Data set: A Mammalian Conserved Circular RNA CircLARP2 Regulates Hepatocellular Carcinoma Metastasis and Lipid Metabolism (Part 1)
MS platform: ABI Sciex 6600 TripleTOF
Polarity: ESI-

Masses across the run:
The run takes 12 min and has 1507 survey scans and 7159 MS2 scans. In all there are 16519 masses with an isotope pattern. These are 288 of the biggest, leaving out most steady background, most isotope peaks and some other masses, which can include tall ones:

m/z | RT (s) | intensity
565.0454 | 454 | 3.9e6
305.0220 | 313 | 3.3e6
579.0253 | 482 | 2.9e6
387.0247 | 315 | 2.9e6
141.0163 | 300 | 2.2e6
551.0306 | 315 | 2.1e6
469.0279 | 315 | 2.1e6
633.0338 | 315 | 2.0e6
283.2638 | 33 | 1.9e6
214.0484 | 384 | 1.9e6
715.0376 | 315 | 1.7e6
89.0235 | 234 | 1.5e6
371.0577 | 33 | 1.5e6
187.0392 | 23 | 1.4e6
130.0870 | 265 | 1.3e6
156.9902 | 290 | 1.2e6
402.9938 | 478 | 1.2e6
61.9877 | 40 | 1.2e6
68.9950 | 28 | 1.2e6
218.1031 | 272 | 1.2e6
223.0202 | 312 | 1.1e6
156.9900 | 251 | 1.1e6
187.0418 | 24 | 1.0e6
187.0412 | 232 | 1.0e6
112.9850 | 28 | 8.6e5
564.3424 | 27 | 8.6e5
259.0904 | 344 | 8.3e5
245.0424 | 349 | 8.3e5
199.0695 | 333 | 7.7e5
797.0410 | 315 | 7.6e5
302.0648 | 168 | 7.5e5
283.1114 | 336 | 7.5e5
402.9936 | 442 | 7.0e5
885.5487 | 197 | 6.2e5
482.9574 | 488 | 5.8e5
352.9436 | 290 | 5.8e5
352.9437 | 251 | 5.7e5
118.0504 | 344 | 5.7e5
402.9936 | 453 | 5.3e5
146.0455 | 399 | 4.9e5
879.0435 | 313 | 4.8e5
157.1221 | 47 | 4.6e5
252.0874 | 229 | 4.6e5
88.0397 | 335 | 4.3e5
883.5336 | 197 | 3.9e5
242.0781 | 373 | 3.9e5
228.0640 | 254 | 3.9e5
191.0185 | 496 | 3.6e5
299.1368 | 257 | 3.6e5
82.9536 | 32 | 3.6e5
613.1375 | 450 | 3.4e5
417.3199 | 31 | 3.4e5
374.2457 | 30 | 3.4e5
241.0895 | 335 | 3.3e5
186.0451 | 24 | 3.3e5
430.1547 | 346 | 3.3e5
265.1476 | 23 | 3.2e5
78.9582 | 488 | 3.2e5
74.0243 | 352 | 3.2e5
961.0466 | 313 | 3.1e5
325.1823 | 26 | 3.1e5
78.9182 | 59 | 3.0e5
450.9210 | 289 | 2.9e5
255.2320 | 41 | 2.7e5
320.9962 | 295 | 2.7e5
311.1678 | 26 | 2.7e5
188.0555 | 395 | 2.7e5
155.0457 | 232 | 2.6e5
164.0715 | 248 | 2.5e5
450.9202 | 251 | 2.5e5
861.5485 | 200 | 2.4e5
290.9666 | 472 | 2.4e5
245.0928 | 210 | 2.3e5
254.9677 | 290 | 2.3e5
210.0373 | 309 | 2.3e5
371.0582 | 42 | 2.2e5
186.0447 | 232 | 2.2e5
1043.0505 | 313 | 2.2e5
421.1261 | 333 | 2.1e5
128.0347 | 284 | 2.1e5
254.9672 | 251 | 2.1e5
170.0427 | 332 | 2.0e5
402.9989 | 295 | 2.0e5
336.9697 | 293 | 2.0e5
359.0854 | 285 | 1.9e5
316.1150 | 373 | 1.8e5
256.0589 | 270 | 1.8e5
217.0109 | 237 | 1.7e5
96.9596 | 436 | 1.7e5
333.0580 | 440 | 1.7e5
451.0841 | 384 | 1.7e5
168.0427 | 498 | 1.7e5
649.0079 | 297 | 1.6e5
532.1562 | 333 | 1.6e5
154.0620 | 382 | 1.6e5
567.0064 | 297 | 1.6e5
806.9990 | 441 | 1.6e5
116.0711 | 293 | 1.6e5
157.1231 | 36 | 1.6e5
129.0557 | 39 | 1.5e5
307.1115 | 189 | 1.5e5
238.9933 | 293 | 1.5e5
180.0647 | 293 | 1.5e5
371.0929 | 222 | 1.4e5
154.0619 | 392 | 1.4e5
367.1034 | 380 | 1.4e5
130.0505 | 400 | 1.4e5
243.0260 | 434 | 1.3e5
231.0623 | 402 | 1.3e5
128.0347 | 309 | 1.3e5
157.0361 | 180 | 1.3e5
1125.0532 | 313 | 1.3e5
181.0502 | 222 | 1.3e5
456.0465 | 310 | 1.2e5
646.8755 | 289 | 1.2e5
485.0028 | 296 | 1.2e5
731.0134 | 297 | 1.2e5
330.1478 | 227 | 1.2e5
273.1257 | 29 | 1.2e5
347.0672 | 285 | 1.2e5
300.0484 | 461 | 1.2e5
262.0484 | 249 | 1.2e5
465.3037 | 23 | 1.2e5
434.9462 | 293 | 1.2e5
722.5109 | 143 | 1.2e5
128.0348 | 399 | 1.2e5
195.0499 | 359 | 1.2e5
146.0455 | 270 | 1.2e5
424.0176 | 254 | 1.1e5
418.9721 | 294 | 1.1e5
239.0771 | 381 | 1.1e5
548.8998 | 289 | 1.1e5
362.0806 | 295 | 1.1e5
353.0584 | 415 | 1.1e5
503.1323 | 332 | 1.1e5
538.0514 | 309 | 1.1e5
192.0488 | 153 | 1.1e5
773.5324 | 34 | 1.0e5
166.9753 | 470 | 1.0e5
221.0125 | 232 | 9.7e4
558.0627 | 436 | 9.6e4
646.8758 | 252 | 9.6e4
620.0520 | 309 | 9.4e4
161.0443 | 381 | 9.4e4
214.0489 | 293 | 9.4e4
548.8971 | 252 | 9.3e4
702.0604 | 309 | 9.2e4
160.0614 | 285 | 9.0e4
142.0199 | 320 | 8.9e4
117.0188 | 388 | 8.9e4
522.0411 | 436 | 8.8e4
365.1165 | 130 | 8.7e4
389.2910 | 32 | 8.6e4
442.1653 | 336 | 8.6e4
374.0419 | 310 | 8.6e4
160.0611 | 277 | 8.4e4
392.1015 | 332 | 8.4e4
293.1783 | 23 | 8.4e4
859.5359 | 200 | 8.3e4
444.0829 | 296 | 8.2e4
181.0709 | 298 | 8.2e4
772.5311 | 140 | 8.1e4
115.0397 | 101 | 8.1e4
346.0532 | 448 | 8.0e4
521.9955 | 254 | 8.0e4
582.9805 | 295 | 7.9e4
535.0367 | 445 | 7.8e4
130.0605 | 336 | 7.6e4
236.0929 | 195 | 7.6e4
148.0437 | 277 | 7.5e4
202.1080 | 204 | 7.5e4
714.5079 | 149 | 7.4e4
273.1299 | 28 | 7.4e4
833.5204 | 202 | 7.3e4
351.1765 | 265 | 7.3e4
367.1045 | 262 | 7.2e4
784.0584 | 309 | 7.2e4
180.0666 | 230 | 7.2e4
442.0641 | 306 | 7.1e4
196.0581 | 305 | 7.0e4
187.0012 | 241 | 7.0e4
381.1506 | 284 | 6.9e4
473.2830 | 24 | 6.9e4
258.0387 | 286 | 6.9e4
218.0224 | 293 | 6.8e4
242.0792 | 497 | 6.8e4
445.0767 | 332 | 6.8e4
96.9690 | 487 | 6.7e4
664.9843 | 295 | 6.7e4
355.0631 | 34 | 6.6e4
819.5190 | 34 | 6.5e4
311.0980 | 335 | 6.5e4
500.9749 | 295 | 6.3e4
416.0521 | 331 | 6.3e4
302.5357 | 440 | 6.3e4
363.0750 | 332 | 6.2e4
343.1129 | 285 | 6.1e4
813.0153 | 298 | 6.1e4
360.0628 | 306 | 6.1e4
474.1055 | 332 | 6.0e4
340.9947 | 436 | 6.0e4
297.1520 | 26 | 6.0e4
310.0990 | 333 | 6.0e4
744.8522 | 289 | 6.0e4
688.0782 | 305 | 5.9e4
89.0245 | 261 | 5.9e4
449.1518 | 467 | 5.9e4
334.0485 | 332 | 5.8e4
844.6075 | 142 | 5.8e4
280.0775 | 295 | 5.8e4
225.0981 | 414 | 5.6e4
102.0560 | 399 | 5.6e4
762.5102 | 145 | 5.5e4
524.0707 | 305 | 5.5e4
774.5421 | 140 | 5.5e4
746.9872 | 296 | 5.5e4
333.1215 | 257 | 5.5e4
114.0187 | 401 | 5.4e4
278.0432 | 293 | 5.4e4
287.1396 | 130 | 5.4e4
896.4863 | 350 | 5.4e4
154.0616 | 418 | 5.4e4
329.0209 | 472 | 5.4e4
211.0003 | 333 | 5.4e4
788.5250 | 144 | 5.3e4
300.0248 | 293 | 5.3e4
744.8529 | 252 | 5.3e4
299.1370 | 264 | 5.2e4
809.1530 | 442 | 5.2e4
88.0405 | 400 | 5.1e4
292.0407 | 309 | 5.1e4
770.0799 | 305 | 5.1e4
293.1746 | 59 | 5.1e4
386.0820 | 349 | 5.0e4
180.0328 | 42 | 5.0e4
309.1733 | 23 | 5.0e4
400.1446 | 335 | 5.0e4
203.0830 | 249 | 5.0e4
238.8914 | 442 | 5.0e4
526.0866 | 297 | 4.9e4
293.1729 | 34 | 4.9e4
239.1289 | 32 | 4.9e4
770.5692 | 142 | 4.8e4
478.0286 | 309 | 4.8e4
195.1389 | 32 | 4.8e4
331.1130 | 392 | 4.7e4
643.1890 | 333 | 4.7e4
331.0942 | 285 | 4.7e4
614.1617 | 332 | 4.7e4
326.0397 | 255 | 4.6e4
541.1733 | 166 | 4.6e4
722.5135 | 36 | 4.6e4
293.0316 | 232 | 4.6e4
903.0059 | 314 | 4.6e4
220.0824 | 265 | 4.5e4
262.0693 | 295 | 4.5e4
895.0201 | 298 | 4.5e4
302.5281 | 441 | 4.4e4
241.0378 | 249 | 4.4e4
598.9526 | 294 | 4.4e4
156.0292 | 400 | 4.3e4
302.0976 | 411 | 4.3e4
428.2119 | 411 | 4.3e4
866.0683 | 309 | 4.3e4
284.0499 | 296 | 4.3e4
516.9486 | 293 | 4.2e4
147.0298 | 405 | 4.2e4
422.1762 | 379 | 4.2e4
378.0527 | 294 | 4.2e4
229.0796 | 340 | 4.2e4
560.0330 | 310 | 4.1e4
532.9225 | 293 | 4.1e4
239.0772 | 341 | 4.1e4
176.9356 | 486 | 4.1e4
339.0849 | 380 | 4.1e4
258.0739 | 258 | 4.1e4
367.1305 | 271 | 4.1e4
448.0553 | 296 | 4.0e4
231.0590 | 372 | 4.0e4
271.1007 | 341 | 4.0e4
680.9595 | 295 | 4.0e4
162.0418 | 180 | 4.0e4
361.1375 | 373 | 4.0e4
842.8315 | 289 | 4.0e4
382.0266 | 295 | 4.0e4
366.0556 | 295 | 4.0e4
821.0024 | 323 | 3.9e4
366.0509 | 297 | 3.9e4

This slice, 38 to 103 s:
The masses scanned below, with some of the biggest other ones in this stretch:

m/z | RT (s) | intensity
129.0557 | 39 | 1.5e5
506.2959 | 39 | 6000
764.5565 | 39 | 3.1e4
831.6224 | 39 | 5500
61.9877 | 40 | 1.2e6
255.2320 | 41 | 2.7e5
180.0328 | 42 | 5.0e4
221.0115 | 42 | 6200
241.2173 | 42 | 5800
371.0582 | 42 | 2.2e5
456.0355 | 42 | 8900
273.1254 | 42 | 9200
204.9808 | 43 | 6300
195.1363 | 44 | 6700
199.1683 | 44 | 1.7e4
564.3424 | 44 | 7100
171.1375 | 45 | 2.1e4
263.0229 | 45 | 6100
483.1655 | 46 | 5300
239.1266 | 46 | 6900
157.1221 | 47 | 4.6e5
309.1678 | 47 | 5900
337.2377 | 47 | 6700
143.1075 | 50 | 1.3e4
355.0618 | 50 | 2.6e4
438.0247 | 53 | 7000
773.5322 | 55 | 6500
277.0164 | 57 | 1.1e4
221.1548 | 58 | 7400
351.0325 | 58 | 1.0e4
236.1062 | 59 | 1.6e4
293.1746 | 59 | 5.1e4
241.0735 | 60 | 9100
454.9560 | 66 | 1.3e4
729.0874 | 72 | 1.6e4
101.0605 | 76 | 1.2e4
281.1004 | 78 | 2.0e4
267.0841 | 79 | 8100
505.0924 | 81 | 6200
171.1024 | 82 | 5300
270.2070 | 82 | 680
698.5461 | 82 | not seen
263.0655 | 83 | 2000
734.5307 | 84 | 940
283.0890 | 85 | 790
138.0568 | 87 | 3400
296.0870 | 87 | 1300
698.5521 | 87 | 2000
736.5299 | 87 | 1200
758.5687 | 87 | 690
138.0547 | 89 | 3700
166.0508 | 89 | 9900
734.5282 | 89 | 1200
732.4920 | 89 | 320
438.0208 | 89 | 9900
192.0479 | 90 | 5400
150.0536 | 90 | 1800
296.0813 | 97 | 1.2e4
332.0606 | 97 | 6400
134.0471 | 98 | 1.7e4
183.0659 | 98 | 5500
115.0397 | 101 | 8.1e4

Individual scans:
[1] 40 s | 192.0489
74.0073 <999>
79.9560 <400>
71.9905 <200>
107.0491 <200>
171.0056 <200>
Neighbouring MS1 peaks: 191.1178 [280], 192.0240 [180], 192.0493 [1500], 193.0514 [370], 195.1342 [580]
Likely formula C10H11NOS ([M-H]-, ion C10H10NOS-). This scan alone may not settle the call. Estimated probability 0.90.
Ranked candidates for C10H11NOS [M-H]-:
- N-ethanethioyl-2-phenylacetamide, CC(=S)NC(=O)Cc1ccccc1 (18%)
- O=C(Cc1ccccc1)NC=CS (in silico) (9%)
- not listed (73%)
Fragment ions:
- 107.0491 = C7H7O- (C3H3NS lost)
- 74.0073 = C2H4NS-
- 71.9905 = C2H2NS-

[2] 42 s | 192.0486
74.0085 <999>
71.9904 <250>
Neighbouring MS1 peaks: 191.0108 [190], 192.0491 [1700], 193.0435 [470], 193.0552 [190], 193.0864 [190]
Composition C10H10NOS-; not identified further. This scan alone may not settle the call.

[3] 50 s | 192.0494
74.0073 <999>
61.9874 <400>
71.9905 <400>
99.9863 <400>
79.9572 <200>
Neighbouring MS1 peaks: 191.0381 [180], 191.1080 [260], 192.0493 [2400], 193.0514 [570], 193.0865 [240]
Composition C10H10NOS-; not identified further. This scan alone may not settle the call. Estimated probability 0.97.
Fragment ions:
- 99.9863 = C3H2NOS- (C7H8 lost)
- 74.0073 = C2H4NS-
- 71.9905 = C2H2NS-

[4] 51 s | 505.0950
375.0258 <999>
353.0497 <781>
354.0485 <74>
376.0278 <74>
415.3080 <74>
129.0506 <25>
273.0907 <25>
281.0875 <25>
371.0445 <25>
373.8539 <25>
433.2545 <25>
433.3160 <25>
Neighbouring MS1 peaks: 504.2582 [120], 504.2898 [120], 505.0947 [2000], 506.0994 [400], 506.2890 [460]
Formula candidates: C18H21N2O15- 0.19. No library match.

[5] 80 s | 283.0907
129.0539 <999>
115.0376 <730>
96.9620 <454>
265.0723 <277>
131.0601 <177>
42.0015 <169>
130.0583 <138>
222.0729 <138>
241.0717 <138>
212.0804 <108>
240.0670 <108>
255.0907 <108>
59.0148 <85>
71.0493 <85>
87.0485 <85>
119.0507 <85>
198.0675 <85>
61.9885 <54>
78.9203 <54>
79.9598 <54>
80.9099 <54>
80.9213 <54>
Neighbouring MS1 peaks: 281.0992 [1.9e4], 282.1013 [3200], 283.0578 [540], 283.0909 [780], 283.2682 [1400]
By mass alone: 59.0148 C2H3O2-. No formula scored well. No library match. The spectrum may be mixed.

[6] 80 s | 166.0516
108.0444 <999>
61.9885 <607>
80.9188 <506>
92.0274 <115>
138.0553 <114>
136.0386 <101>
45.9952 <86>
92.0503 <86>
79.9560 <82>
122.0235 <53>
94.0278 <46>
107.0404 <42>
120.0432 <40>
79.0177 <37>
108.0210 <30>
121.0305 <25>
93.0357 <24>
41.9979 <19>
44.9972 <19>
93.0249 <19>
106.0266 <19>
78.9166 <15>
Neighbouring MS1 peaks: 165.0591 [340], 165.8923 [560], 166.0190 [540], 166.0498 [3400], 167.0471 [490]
Composition C8H8NO3-; not identified further. Estimated probability 1.00.
Fragment ions:
- 138.0553 = C7H8NO2- (CO lost)
- 136.0386 = C7H6NO2- (CH2O lost)
- 122.0235 = C6H4NO2- (C2H4O lost)
- 108.0444 = C6H6NO- (C2H2O2 lost)
- 92.0503 = C6H6N- (C2H2O3 lost)

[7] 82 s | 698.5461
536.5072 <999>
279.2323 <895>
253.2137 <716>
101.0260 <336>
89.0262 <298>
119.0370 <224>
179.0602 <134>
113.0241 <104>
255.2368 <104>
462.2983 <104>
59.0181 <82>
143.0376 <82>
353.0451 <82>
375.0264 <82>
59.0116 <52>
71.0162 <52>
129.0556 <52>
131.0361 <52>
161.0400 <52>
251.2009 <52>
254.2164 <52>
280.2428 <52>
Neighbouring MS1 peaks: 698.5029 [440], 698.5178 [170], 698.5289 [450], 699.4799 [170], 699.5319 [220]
Ion formula probably C40H77NO6P-. This ion alone may not settle the call. Estimated probability 0.56.
Fragment ions:
- 462.2983 = C23H45NO6P-
- 279.2323 = C18H31O2-
- 251.2009 = C16H27O2-
- 129.0556 = C6H9O3-
- 113.0241 = C5H5O3-

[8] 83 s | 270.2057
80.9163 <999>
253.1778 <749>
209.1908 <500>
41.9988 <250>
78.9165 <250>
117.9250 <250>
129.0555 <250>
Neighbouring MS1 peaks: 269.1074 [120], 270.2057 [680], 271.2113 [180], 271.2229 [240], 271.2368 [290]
Ion formula probably C15H28NO3-. This scan alone may not settle the call. Estimated probability 0.77.
Ranked candidates for C15H29NO3 [M-H]-:
- 2-(dodecanoylamino)propanoic acid, CCCCCCCCCCCC(=O)NC(C)C(=O)O (12%)
- N-Dodecanoyl-N-methylglycine, CCCCCCCCCCCC(=O)N(C)CC(=O)O (6%)
- not listed (82%)
Fragment ions:
- 253.1778 = C15H25O3- (NH3 lost)
- 209.1908 = C14H25O- (CH3NO2 lost)
- 129.0555 = C6H9O3-
- 41.9988 = CNO-

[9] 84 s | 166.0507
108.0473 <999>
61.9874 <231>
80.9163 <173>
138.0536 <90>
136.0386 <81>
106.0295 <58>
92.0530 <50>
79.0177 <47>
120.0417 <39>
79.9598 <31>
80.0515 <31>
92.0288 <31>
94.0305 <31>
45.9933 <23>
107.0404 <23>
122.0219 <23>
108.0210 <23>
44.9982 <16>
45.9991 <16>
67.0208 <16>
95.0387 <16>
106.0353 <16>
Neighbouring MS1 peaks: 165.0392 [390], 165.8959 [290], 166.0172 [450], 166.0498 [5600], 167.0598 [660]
Composition C8H8NO3-; not identified further. This scan alone may not settle the call. Some main peaks are unassigned, so the spectrum may be mixed.

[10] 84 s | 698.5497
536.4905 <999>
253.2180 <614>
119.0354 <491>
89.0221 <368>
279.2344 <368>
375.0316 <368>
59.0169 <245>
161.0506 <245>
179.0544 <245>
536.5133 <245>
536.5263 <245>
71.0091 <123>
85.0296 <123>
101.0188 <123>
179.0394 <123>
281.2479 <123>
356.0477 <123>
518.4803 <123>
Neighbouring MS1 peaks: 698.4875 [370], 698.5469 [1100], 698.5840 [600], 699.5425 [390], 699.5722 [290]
Tentatively the lipid HexCer 34:1;O2 (C40H77NO8, [M-H]-). This scan alone may not settle the call. Estimated probability 0.66.
Fragment ions:
- 518.4803 = C30H64NO5-
- 281.2479 = C18H33O2-
- 279.2344 = C18H31O2-
- 253.2180 = C16H29O2-
- 179.0544 = C6H11O6-
- 119.0354 = C4H7O4-
- 85.0296 = C4H5O2-

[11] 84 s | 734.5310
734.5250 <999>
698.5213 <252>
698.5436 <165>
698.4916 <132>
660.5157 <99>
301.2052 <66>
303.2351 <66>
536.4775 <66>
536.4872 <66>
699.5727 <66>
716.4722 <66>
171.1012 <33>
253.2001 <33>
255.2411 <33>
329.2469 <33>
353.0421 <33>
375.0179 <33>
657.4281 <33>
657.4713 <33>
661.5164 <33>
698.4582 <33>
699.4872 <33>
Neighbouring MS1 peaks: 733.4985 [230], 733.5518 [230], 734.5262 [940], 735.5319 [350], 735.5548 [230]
Appears at about the same time as scan 10, and the two masses fit one molecule, C40H77NO8, as [M-H]- there and [M+Cl]- here. So this ion is probably C40H77ClNO8-.

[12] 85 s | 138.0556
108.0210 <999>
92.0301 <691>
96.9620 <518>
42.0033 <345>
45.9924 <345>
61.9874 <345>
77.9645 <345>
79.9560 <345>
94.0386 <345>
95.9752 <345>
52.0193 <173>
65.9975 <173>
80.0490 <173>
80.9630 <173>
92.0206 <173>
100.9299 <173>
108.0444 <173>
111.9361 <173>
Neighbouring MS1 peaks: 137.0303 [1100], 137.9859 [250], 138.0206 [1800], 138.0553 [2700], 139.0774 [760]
Comes out with scan 6, which has this ion among its fragments, so it may be a piece formed before the scan. From this scan alone: Composition C7H8NO2-; not identified further. Possibly formed in the source. Some main peaks are unassigned, so the spectrum may be mixed.

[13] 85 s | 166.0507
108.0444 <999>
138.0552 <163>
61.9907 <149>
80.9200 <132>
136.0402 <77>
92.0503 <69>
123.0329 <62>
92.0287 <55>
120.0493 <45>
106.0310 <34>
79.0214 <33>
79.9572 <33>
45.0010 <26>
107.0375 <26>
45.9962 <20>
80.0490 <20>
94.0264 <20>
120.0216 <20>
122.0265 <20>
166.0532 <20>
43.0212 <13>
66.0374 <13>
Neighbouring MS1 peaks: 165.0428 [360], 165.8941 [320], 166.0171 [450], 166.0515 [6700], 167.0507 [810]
Composition C8H8NO3-; not identified further. Estimated probability 1.00. Class: Pyridines and derivatives.
Fragment ions:
- 138.0552 = C7H8NO2- (CO lost)
- 136.0402 = C7H6NO2- (CH2O lost)
- 108.0444 = C6H6NO- (C2H2O2 lost)
- 92.0503 = C6H6N- (C2H2O3 lost)

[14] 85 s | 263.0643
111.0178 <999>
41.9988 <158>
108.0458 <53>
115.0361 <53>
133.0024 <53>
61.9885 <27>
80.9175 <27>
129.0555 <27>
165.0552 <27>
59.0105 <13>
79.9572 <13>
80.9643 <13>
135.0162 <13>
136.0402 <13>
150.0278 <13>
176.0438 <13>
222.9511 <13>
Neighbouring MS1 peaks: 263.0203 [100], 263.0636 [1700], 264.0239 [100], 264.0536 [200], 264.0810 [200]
Formula candidates: C10H10F3N2O3- 0.18. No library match.

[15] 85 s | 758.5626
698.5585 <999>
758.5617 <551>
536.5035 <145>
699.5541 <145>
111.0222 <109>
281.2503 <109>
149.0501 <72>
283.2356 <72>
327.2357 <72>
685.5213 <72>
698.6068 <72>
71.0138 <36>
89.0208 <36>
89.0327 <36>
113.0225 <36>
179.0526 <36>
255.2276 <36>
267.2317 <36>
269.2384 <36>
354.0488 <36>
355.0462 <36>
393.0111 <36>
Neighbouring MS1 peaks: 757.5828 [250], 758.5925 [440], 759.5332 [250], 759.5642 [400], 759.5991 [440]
Ion formula probably C42H81NO8P-. This scan alone may not settle the call.

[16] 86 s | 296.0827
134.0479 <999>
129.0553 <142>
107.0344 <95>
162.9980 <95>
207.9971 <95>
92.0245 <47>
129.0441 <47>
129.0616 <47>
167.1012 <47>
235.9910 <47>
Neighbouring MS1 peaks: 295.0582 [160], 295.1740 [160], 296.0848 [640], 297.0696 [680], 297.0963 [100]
Tentatively 5'-methylthioadenosine, CSCC1OC(n2cnc3c(N)ncnc32)C(O)C1O (C11H15N5O3S, [M-H]-). Estimated probability 0.51.
Ranked candidates for C11H15N5O3S [M-H]-:
- 5'-methylthioadenosine, CSCC1OC(n2cnc3c(N)ncnc32)C(O)C1O (51%)
- not listed (49%)
Fragment ions:
- 129.0553 = C6H9O3-
- 129.0441 = C8H5N2-
- 107.0344 = C4H3N4-
- 92.0245 = C4H2N3-

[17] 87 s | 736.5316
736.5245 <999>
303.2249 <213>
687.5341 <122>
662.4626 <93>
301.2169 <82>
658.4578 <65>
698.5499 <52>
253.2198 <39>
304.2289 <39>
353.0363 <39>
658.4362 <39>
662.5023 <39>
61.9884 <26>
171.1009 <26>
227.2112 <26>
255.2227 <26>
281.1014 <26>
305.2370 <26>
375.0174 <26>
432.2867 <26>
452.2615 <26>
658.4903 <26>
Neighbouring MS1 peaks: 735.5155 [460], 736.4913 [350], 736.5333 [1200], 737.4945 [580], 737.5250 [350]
No formula scored well. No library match.

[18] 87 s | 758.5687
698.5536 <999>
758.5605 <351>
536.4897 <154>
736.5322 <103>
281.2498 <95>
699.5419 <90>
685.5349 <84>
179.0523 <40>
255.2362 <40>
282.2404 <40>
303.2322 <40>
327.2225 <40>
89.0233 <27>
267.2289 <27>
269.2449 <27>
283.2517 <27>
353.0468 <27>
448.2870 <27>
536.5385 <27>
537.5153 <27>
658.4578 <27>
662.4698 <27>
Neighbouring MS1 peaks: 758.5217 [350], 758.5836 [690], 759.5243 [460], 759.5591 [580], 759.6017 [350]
Composition C42H81NO8P-; not identified further. This scan alone may not settle the call.

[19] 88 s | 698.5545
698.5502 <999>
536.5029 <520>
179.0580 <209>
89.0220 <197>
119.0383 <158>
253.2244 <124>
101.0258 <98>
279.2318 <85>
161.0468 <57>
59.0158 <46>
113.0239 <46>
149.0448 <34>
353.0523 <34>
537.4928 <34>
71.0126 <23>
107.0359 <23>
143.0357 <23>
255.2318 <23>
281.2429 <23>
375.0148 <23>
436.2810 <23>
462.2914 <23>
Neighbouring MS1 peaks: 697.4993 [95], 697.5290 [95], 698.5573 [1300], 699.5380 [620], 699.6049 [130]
Likely formula C40H77NO8 ([M-H]-, ion C40H76NO8-). Estimated probability 0.93. Class: Sphingolipids.
Fragment ions:
- 698.5502 = C40H76NO8- (precursor)
- 536.5029 = C34H66NO3-
- 279.2318 = C18H31O2-
- 149.0448 = C5H9O5-
- 143.0357 = C6H7O4-
- 113.0239 = C5H5O3-
- 107.0359 = C3H7O4-
- 71.0126 = C3H3O2-

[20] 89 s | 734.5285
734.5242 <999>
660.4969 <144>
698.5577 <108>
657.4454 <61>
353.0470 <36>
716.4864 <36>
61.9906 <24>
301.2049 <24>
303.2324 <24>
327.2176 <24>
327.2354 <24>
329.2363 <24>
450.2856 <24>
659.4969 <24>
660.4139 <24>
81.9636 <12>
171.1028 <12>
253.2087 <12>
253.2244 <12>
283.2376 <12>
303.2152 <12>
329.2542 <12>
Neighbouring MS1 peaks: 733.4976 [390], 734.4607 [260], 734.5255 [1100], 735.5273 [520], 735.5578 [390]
Appears at about the same time as scan 10, and together they fit one molecule, C40H77NO8, as [M-H]- there and [M+Cl]- here. The ion is then C40H77ClNO8-.
Fragment ions:
- 734.5242 = C40H77ClNO8- (precursor)
- 698.5577 = C40H76NO8- (HCl lost)
- 660.4969 = C37H71ClNO6- (C3H6O2 lost)
- 659.4969 = C38H72ClO6- (C2H5NO2 lost)
- 657.4454 = C37H66ClO7-
- 327.2176 = C18H31O5-
- 303.2324 = C20H31O2-
- 303.2152 = C16H31O5-
- 171.1028 = C9H15O3-

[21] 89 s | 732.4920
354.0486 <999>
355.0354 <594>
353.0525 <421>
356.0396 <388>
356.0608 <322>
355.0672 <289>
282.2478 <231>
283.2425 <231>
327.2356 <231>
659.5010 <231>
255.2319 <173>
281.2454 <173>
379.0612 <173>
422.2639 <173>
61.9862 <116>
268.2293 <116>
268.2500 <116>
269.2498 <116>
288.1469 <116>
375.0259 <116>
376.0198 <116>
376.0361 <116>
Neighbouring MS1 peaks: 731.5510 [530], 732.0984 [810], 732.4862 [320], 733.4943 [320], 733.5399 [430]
No formula scored well. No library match. The spectrum may be mixed.

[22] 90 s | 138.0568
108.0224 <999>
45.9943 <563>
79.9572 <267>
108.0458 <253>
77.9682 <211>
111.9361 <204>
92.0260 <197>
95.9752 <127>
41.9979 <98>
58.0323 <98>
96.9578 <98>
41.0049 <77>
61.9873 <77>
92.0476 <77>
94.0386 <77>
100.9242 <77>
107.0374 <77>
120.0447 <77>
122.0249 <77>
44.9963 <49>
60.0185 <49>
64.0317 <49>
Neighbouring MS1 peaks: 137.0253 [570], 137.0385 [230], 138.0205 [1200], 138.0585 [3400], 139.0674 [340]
Likely formula C7H9NO2 ([M-H]-, ion C7H8NO2-). Estimated probability 0.76.
Fragment ions:
- 122.0249 = C6H4NO2- (CH4 lost)
- 120.0447 = C7H6NO- (H2O lost)
- 108.0458 = C6H6NO- (CH2O lost)
- 41.9979 = CNO- (C6H8O lost)

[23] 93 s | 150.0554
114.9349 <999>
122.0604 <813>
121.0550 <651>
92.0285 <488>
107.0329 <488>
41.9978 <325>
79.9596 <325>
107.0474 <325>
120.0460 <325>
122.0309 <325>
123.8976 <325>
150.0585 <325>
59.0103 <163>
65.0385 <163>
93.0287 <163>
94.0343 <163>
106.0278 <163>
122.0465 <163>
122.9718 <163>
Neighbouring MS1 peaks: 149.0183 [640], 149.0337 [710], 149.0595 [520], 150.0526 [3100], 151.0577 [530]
Ion formula probably C8H8NO2-. This scan alone may not settle the call. Some main peaks are unassigned, so the spectrum may be mixed.

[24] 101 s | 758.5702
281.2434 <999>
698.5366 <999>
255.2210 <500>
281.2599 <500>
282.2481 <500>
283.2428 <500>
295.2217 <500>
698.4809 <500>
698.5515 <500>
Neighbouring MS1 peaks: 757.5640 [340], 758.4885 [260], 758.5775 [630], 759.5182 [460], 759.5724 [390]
Ion formula probably C42H81NO8P-.

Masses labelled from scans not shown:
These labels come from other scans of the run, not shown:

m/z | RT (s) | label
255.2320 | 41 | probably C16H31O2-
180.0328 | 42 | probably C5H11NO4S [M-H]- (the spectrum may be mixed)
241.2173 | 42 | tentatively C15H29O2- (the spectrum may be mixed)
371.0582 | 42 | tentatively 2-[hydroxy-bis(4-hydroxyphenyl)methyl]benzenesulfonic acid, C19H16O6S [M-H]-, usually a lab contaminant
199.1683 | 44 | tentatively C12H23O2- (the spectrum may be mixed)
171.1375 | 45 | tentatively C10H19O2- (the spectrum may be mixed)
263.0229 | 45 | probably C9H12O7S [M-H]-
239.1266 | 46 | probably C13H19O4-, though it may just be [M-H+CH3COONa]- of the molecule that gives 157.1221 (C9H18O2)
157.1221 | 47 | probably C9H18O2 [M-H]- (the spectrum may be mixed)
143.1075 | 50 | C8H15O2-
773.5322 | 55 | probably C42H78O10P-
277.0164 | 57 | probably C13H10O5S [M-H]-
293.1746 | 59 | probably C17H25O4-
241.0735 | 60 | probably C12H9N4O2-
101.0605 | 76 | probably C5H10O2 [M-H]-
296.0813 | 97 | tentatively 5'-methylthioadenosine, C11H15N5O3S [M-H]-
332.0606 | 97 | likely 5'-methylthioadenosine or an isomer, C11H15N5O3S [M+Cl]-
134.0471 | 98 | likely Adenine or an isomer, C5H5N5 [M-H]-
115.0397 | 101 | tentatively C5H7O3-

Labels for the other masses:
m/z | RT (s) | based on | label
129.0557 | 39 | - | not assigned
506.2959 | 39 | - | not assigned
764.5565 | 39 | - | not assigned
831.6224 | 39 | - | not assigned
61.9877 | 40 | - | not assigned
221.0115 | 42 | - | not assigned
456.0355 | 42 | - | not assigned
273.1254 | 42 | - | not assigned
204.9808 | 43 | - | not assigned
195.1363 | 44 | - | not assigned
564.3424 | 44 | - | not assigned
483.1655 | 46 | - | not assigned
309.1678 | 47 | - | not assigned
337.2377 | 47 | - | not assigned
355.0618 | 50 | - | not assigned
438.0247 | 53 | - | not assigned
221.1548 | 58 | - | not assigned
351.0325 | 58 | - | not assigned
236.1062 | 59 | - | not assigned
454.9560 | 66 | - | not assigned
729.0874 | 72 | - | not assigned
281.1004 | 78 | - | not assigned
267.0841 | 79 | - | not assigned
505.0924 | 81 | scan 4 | not assigned
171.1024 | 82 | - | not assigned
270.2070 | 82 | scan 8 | tentatively C15H28NO3-
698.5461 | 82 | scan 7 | tentatively C40H77NO6P- (not in the survey scan, so doubtful)
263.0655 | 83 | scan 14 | not assigned
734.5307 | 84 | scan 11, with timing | probably [M+Cl]- of the molecule that gives 698.5521 (tentatively HexCer 34:1;O2)
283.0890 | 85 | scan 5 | not assigned
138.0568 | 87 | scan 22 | probably C7H9NO2 [M-H]-
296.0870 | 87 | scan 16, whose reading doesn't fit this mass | not assigned
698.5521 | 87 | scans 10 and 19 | tentatively HexCer 34:1;O2, C40H77NO8 [M-H]-
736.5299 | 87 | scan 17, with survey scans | probably an isotope peak of 734.5282
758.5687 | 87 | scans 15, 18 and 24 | tentatively C42H81NO8P-
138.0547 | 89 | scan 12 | probably C7H8NO2- (the spectrum may be mixed)
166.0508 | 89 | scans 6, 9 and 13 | C8H8NO3-
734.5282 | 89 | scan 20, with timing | probably [M+Cl]- of the molecule that gives 698.5521 (tentatively HexCer 34:1;O2)
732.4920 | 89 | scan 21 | not assigned
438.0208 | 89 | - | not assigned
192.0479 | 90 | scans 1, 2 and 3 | probably C10H11NOS [M-H]-
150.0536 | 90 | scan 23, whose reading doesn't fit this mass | not assigned
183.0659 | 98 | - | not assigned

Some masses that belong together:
- At 87 s, 3 masses probably come from one molecule, tentatively HexCer 34:1;O2 (C40H77NO8): 698.5521 [M-H]-, 734.5282 [M+Cl]- and 734.5307 [M+Cl]-.